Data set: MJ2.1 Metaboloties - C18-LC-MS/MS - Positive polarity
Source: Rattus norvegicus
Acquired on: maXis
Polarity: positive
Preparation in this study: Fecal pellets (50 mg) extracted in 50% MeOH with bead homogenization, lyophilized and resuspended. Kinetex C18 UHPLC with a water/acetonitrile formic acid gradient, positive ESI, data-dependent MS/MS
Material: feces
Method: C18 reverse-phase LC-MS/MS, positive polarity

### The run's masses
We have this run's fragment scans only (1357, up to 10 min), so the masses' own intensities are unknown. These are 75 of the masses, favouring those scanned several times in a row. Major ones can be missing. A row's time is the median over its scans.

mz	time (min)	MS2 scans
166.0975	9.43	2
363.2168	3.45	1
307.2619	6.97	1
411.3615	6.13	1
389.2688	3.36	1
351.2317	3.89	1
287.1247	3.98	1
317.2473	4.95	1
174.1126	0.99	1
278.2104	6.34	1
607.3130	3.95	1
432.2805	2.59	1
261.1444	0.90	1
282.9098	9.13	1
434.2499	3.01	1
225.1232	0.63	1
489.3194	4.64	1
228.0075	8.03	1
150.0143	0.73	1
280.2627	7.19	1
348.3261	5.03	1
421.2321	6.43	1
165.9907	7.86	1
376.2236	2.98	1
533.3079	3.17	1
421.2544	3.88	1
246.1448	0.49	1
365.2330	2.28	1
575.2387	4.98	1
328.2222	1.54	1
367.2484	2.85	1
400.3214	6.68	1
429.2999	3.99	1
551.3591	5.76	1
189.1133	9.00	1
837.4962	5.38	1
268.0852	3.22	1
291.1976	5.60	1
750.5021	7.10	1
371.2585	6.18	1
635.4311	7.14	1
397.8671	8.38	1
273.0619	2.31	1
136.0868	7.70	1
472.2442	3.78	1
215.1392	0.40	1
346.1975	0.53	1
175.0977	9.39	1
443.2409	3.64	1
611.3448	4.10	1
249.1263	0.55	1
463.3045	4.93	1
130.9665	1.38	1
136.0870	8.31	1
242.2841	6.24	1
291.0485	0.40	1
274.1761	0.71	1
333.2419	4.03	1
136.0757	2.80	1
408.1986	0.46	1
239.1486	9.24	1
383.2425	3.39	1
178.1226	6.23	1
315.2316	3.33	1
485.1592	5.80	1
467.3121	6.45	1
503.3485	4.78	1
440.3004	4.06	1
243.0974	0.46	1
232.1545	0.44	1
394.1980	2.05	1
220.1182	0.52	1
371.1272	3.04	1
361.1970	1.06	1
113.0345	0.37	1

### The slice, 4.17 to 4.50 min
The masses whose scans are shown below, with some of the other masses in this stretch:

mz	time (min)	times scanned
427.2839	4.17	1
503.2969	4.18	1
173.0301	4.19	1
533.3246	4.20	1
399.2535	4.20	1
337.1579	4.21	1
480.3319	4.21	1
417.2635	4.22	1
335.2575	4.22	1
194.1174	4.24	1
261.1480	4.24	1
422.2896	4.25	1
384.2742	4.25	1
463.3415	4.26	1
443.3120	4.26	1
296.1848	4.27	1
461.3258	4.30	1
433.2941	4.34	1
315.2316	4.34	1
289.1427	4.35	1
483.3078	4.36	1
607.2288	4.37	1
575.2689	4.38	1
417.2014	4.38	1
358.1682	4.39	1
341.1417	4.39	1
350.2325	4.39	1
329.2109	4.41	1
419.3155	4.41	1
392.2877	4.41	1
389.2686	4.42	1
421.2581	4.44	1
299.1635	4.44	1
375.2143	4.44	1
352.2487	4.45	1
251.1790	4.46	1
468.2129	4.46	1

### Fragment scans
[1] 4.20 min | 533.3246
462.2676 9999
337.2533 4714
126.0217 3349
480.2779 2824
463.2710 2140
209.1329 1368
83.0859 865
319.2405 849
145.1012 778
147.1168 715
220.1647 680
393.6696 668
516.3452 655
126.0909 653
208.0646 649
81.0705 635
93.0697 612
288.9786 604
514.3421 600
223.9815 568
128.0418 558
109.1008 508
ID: [M+NH4]+ of C26H45NO7S. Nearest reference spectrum Taurocholic acid, CC(CCC(O)=NCCS(=O)(=O)O)C1CCC2C3C(O)CC4CC(O)CCC4(C)C3CC(O)C12C; the fit is partial, so an isomer is as likely. Class: Steroids and steroid derivatives.
Peak assignments: m/z 126.0217 C2H8NO3S+; m/z 208.0646 C7H14NO4S+; m/z 319.2405 C16H35N2O2S+; m/z 462.2676 C26H40NO4S+; m/z 480.2779 C26H42NO5S+ (2 H2O + NH3 lost)

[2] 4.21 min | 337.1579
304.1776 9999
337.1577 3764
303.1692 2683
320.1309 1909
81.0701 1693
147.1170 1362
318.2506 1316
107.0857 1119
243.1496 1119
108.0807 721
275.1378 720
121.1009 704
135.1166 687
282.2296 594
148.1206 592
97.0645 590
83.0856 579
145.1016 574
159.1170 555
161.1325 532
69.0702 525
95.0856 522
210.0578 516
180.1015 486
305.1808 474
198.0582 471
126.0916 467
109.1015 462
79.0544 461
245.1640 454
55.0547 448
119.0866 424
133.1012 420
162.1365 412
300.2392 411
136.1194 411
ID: Mass differences fit NH3 to 320.1309. Candidate ion formulas, none certain: C17H25N2O3S+, score 0.88. The first would be C17H24N2O3S as [M+H]+. Assuming C17H25N2O3S+: fragment formulas: 320.1309 C17H22NO3S+, 303.1692 C17H23N2O3+, 275.1378 C15H19N2O3+, 245.1640 C15H21N2O+, 243.1496 C15H19N2O+, 210.0578 C10H12NO2S+, 198.0582 C9H12NO2S+, 180.1015 C10H14NO2+, 161.1325 C12H17+, 159.1170 C12H15+, 147.1170 C11H15+, 145.1016 C11H13+, 135.1166 C10H15+, 133.1012 C10H13+, 126.0916 C7H12NO+, 121.1009 C9H13+, 119.0866 C9H11+, 109.1015 C8H13+, 108.0807 C7H10N+, 107.0857 C8H11+, 97.0645 C6H9O+, 95.0856 C7H11+, 83.0856 C6H11+, 81.0701 C6H9+, 79.0544 C6H7+, 69.0702 C5H9+, 55.0547 C4H7+.

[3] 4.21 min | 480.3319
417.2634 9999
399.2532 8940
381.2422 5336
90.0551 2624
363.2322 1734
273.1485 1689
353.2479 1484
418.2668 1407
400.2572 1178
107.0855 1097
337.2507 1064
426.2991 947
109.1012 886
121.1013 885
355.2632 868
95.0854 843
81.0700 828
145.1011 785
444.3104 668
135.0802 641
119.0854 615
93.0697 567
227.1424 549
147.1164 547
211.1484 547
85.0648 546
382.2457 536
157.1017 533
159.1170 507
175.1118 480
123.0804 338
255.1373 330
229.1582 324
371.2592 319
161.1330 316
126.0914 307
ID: Ion formula probably C27H46NO6+. (p = 0.84).
Peak assignments: m/z 81.0700 C6H9+; m/z 85.0648 C5H9O+; m/z 93.0697 C7H9+; m/z 95.0854 C7H11+; m/z 107.0855 C8H11+; m/z 109.1012 C8H13+; m/z 119.0854 C9H11+; m/z 121.1013 C9H13+; m/z 135.0802 C9H11O+; m/z 145.1011 C11H13+; m/z 147.1164 C11H15+; m/z 157.1017 C12H13+; m/z 159.1170 C12H15+; m/z 175.1118 C12H15O+; m/z 211.1484 C16H19+; m/z 227.1424 C16H19O+; m/z 353.2479 C24H33O2+; m/z 355.2632 C24H35O2+; m/z 363.2322 C25H31O2+; m/z 381.2422 C25H33O3+; m/z 399.2532 C25H35O4+; m/z 417.2634 C25H37O5+; m/z 426.2991 C27H40NO3+ (3 H2O lost); m/z 444.3104 C27H42NO4+ (2 H2O lost)

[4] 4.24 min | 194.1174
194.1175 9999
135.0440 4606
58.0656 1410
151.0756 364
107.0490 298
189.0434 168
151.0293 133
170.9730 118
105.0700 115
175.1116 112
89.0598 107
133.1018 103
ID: Tentatively (4-carboxyphenyl)methyl-trimethylazanium, C[N+](C)(C)Cc1ccc(C(=O)O)cc1 (C11H16NO2, [M]+). (p = 0.56).
Candidates for C11H16NO2 [M]+, with the chance of each: (4-carboxyphenyl)methyl-trimethylazanium, C[N+](C)(C)Cc1ccc(C(=O)O)cc1 56%; (3-carboxyphenyl)methyl-trimethylazanium, C[N+](C)(C)Cc1cccc(C(=O)O)c1 6%; something else 38%
Peak assignments: m/z 58.0656 C3H8N+; m/z 107.0490 C7H7O+ (C4H9NO lost); m/z 135.0440 C8H7O2+ (C3H9N lost); m/z 151.0756 C9H11O2+ (C2H5N lost); m/z 194.1175 C11H16NO2+ precursor

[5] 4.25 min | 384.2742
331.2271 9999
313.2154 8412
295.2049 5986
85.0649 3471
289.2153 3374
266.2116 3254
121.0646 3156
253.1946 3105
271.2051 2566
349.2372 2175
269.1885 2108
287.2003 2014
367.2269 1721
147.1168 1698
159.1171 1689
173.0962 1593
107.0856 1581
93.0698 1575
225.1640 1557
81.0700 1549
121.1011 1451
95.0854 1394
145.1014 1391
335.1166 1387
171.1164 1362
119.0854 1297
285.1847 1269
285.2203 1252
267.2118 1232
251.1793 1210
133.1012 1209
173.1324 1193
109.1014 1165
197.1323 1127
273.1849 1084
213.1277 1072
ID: The ion is C21H38NO5+. (p = 1.00). Likely class: Steroids and steroid derivatives.
Peak assignments: m/z 81.0700 C6H9+; m/z 85.0649 C5H9O+; m/z 93.0698 C7H9+; m/z 95.0854 C7H11+; m/z 107.0856 C8H11+; m/z 109.1014 C8H13+; m/z 119.0854 C9H11+; m/z 121.0646 C8H9O+; m/z 121.1011 C9H13+; m/z 133.1012 C10H13+; m/z 145.1014 C11H13+; m/z 147.1168 C11H15+; m/z 159.1171 C12H15+; m/z 171.1164 C13H15+; m/z 173.0962 C12H13O+; m/z 173.1324 C13H17+; m/z 197.1323 C15H17+; m/z 251.1793 C19H23+; m/z 253.1946 C19H25+; m/z 266.2116 C16H28NO2+; m/z 267.2118 C20H27+; m/z 271.2051 C19H27O+; m/z 273.1849 C18H25O2+; m/z 285.1847 C19H25O2+; m/z 285.2203 C20H29O+; m/z 287.2003 C19H27O2+; m/z 289.2153 C19H29O2+; m/z 295.2049 C21H27O+; m/z 313.2154 C21H29O2+; m/z 331.2271 C21H31O3+ (2 H2O + NH3 lost); m/z 349.2372 C21H33O4+ (H2O + NH3 lost)

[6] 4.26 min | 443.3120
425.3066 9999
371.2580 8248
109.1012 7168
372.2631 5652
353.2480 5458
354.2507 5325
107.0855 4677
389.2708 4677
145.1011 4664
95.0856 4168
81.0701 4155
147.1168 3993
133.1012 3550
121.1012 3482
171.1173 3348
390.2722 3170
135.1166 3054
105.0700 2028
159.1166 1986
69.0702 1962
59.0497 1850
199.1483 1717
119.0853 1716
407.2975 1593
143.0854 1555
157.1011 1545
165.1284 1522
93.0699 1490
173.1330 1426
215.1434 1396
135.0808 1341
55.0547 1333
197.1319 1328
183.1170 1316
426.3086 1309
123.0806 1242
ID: Likely formula C26H44O4 ([M+Na]+, ion C26H44NaO4+). (p = 0.72).
Candidates for C26H44O4 [M+Na]+, with the chance of each: Obeticholic acid, CCC1C(O)C2C3CCC(C(C)CCC(=O)O)C3(C)CCC2C2(C)CCC(O)CC12 7%; CC(CCCC(C)(C)O)C1CCC2C(=CC=C3CC(O)C(O)C(O)C3)CCCC21C 7%; CCOC(=O)CCC(C)C1CCC2C3CCC4CC(O)CCC4(C)C3CC(O)C12C 5%; something else 81%
Peak assignments: m/z 55.0547 C4H7+; m/z 59.0497 C3H7O+; m/z 69.0702 C5H9+; m/z 81.0701 C6H9+; m/z 93.0699 C7H9+; m/z 95.0856 C7H11+; m/z 105.0700 C8H9+; m/z 107.0855 C8H11+; m/z 109.1012 C8H13+; m/z 119.0853 C9H11+; m/z 121.1012 C9H13+; m/z 123.0806 C8H11O+; m/z 133.1012 C10H13+; m/z 135.0808 C9H11O+; m/z 135.1166 C10H15+; m/z 143.0854 C11H11+; m/z 145.1011 C11H13+; m/z 147.1168 C11H15+; m/z 157.1011 C12H13+; m/z 159.1166 C12H15+; m/z 165.1284 C11H17O+; m/z 171.1173 C13H15+; m/z 173.1330 C13H17+; m/z 183.1170 C14H15+; m/z 197.1319 C15H17+; m/z 199.1483 C15H19+; m/z 215.1434 C15H19O+; m/z 372.2631 C22H37NaO3+•

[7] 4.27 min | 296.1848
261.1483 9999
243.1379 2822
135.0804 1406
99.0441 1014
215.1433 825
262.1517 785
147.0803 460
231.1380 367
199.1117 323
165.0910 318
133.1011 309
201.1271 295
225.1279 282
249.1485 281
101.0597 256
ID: Ion formula probably C16H26NO4+. (p = 0.52).
Peak assignments: m/z 99.0441 C5H7O2+; m/z 135.0804 C9H11O+; m/z 147.0803 C10H11O+; m/z 215.1433 C15H19O+; m/z 243.1379 C16H19O2+ (2 H2O + NH3 lost); m/z 261.1483 C16H21O3+ (H2O + NH3 lost)

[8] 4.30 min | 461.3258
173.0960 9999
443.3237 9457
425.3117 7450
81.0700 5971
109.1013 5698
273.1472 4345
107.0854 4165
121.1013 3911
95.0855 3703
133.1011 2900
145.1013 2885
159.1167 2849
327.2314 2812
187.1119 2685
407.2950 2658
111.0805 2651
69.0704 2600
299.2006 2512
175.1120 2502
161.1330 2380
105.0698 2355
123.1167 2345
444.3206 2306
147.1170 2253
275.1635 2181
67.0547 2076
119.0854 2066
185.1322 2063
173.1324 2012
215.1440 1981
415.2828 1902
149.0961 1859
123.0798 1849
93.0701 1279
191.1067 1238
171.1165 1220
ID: Ion formula probably C28H45O5+. (p = 0.54).
Peak assignments: m/z 67.0547 C5H7+; m/z 69.0704 C5H9+; m/z 81.0700 C6H9+; m/z 93.0701 C7H9+; m/z 95.0855 C7H11+; m/z 105.0698 C8H9+; m/z 107.0854 C8H11+; m/z 109.1013 C8H13+; m/z 111.0805 C7H11O+; m/z 119.0854 C9H11+; m/z 121.1013 C9H13+; m/z 123.0798 C8H11O+; m/z 123.1167 C9H15+; m/z 133.1011 C10H13+; m/z 145.1013 C11H13+; m/z 147.1170 C11H15+; m/z 149.0961 C10H13O+; m/z 159.1167 C12H15+; m/z 161.1330 C12H17+; m/z 171.1165 C13H15+; m/z 173.0960 C12H13O+; m/z 173.1324 C13H17+; m/z 175.1120 C12H15O+; m/z 185.1322 C14H17+; m/z 187.1119 C13H15O+; m/z 191.1067 C12H15O2+; m/z 215.1440 C15H19O+; m/z 275.1635 C17H23O3+; m/z 299.2006 C20H27O2+; m/z 327.2314 C22H31O2+; m/z 407.2950 C28H39O2+ (3 H2O lost); m/z 415.2828 C26H39O4+ (C2H6O lost)

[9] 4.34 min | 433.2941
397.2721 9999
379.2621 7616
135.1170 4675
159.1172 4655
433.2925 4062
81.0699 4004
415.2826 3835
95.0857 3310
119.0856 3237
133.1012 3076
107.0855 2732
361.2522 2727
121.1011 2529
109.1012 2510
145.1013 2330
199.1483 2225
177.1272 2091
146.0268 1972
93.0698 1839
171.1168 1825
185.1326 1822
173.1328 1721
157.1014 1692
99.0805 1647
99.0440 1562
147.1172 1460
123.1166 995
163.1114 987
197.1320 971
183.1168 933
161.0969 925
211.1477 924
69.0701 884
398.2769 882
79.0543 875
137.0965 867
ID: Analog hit: cholic acid | CC(CCC(=O)O)C1CCC2C3C(O)CC4CC(O)CCC4(C)C3CC(O)C12C | [M+H-H2O]+ | delta +42.0106 | +C2H2O. That gives C26H41O5+. The formula is firmer than the structure.
Peak assignments: m/z 69.0701 C5H9+; m/z 79.0543 C6H7+; m/z 81.0699 C6H9+; m/z 93.0698 C7H9+; m/z 95.0857 C7H11+; m/z 99.0440 C5H7O2+; m/z 107.0855 C8H11+; m/z 109.1012 C8H13+; m/z 119.0856 C9H11+; m/z 121.1011 C9H13+; m/z 133.1012 C10H13+; m/z 135.1170 C10H15+; m/z 137.0965 C9H13O+; m/z 145.1013 C11H13+; m/z 147.1172 C11H15+; m/z 157.1014 C12H13+; m/z 159.1172 C12H15+; m/z 161.0969 C11H13O+; m/z 163.1114 C11H15O+; m/z 171.1168 C13H15+; m/z 173.1328 C13H17+; m/z 177.1272 C12H17O+; m/z 183.1168 C14H15+; m/z 185.1326 C14H17+; m/z 199.1483 C15H19+; m/z 379.2621 C26H35O2+ (3 H2O lost); m/z 397.2721 C26H37O3+ (2 H2O lost); m/z 415.2826 C26H39O4+ (H2O lost); m/z 433.2925 C26H41O5+ precursor

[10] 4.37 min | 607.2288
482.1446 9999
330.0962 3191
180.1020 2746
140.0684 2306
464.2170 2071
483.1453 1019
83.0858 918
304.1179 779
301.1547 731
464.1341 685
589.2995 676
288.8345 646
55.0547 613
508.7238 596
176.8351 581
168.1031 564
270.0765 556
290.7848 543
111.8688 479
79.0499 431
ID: Fragments with one fitting formula: 83.0858 C6H11+, 55.0547 C4H7+.

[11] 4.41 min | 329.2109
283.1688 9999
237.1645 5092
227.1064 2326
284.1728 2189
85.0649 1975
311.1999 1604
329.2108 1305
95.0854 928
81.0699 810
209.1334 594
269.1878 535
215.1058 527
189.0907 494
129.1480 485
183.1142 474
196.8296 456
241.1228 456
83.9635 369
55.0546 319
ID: The ion is C21H29O3+. (p = 0.99).
Peak assignments: m/z 81.0699 C6H9+; m/z 85.0649 C5H9O+; m/z 95.0854 C7H11+; m/z 189.0907 C12H13O2+; m/z 209.1334 C16H17+; m/z 215.1058 C14H15O2+; m/z 227.1064 C15H15O2+; m/z 237.1645 C18H21+ (C3H8O3 lost); m/z 241.1228 C16H17O2+ (C5H12O lost); m/z 283.1688 C19H23O2+ (C2H6O lost); m/z 311.1999 C21H27O2+ (H2O lost); m/z 329.2108 C21H29O3+ precursor

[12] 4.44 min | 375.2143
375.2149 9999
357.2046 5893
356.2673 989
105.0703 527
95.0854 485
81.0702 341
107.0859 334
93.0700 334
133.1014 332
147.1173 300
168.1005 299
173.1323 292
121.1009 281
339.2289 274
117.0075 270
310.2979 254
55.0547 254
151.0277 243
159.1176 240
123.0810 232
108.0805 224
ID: The ion is C20H32NaO5+. (p = 0.97).
Peak assignments: m/z 55.0547 C4H7+; m/z 81.0702 C6H9+; m/z 93.0700 C7H9+; m/z 95.0854 C7H11+; m/z 105.0703 C8H9+; m/z 107.0859 C8H11+; m/z 121.1009 C9H13+; m/z 133.1014 C10H13+; m/z 147.1173 C11H15+; m/z 159.1176 C12H15+; m/z 173.1323 C13H17+; m/z 357.2046 C20H30NaO4+ (H2O lost); m/z 375.2149 C20H32NaO5+ precursor

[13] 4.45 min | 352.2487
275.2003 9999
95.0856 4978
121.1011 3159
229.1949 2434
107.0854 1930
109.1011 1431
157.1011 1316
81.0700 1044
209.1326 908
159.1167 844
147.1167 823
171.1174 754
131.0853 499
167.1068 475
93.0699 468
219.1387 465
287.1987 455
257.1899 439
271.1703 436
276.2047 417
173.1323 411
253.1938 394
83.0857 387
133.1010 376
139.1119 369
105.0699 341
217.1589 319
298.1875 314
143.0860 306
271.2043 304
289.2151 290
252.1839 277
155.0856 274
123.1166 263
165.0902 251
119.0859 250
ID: Likely formula C20H30O4 ([M+NH4]+, ion C20H34NO4+). (p = 0.93).
Peak assignments: m/z 81.0700 C6H9+; m/z 93.0699 C7H9+; m/z 95.0856 C7H11+; m/z 107.0854 C8H11+; m/z 109.1011 C8H13+; m/z 121.1011 C9H13+; m/z 131.0853 C10H11+; m/z 147.1167 C11H15+; m/z 157.1011 C12H13+; m/z 159.1167 C12H15+; m/z 167.1068 C10H15O2+; m/z 171.1174 C13H15+; m/z 173.1323 C13H17+; m/z 219.1387 C14H19O2+; m/z 229.1949 C17H25+; m/z 257.1899 C18H25O+; m/z 271.1703 C18H23O2+; m/z 275.2003 C18H27O2+ (C2H7NO2 lost)

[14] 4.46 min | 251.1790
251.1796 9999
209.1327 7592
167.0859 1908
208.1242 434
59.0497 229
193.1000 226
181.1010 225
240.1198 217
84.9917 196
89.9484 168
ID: The ion is C19H23+. (p = 1.00).
Peak assignments: m/z 167.0859 C13H11+ (C6H12 lost); m/z 209.1327 C16H17+ (C3H6 lost); m/z 251.1796 C19H23+ precursor

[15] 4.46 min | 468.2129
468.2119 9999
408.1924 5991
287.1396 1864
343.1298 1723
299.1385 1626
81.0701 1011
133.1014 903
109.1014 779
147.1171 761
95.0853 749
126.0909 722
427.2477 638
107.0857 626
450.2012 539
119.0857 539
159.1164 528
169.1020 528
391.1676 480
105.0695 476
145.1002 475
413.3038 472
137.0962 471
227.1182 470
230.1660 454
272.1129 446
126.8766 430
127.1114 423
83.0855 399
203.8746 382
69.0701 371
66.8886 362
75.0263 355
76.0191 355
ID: Mass differences fit C2H4O2 to 408.1924. Candidate ion formulas, none certain: C25H30N3O6+, score 0.86. The first would be C25H29N3O6 as [M+H]+. Assuming C25H30N3O6+: assigned ions: 450.2012 C25H28N3O5+, 408.1924 C23H26N3O4+, 343.1298 C18H19N2O5+, 299.1385 C17H19N2O3+, 287.1396 C16H19N2O3+, 272.1129 C12H18NO6+, 230.1660 C14H20N3+, 227.1182 C14H15N2O+, 169.1020 C13H13+, 159.1164 C12H15+, 147.1171 C11H15+, 137.0962 C9H13O+, 133.1014 C10H13+, 127.1114 C8H15O+, 126.0909 C7H12NO+, 119.0857 C9H11+, 109.1014 C8H13+, 107.0857 C8H11+, 105.0695 C8H9+, 95.0853 C7H11+, 83.0855 C6H11+, 81.0701 C6H9+, 69.0701 C5H9+.

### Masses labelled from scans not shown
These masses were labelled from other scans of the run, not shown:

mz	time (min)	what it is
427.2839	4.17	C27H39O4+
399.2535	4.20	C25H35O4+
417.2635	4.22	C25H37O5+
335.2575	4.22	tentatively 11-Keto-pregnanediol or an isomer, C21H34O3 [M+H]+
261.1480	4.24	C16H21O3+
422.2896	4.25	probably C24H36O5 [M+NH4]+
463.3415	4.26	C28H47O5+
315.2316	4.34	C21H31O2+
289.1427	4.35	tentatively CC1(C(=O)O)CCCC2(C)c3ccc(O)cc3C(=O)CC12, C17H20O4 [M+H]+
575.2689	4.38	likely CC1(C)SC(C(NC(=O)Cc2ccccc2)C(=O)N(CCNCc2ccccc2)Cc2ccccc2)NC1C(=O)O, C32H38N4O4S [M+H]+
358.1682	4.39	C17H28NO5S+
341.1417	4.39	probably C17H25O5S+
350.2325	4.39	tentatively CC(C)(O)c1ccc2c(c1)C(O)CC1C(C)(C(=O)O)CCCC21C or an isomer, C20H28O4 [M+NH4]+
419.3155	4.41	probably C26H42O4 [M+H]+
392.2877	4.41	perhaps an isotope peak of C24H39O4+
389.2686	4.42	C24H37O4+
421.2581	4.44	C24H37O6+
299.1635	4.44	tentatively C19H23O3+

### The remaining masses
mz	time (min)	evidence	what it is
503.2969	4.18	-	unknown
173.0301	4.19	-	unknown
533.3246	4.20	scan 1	tentatively Taurocholic acid or an isomer, C26H45NO7S [M+NH4]+
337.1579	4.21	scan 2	unknown
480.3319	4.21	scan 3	tentatively C27H46NO6+
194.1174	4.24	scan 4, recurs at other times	tentatively (4-carboxyphenyl)methyl-trimethylazanium, C11H16NO2 [M]+, usually a lab contaminant (perhaps background, or a peak's tail)
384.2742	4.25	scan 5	C21H38NO5+
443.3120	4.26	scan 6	probably C26H44O4 [M+Na]+
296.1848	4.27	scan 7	tentatively C16H26NO4+
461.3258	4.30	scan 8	tentatively C28H45O5+
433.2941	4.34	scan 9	C26H41O5+
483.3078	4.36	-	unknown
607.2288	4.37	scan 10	unknown
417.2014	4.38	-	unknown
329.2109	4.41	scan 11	C21H29O3+
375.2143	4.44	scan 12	C20H32NaO5+
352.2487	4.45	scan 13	probably C20H30O4 [M+NH4]+
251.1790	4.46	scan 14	C19H23+
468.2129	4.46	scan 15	unknown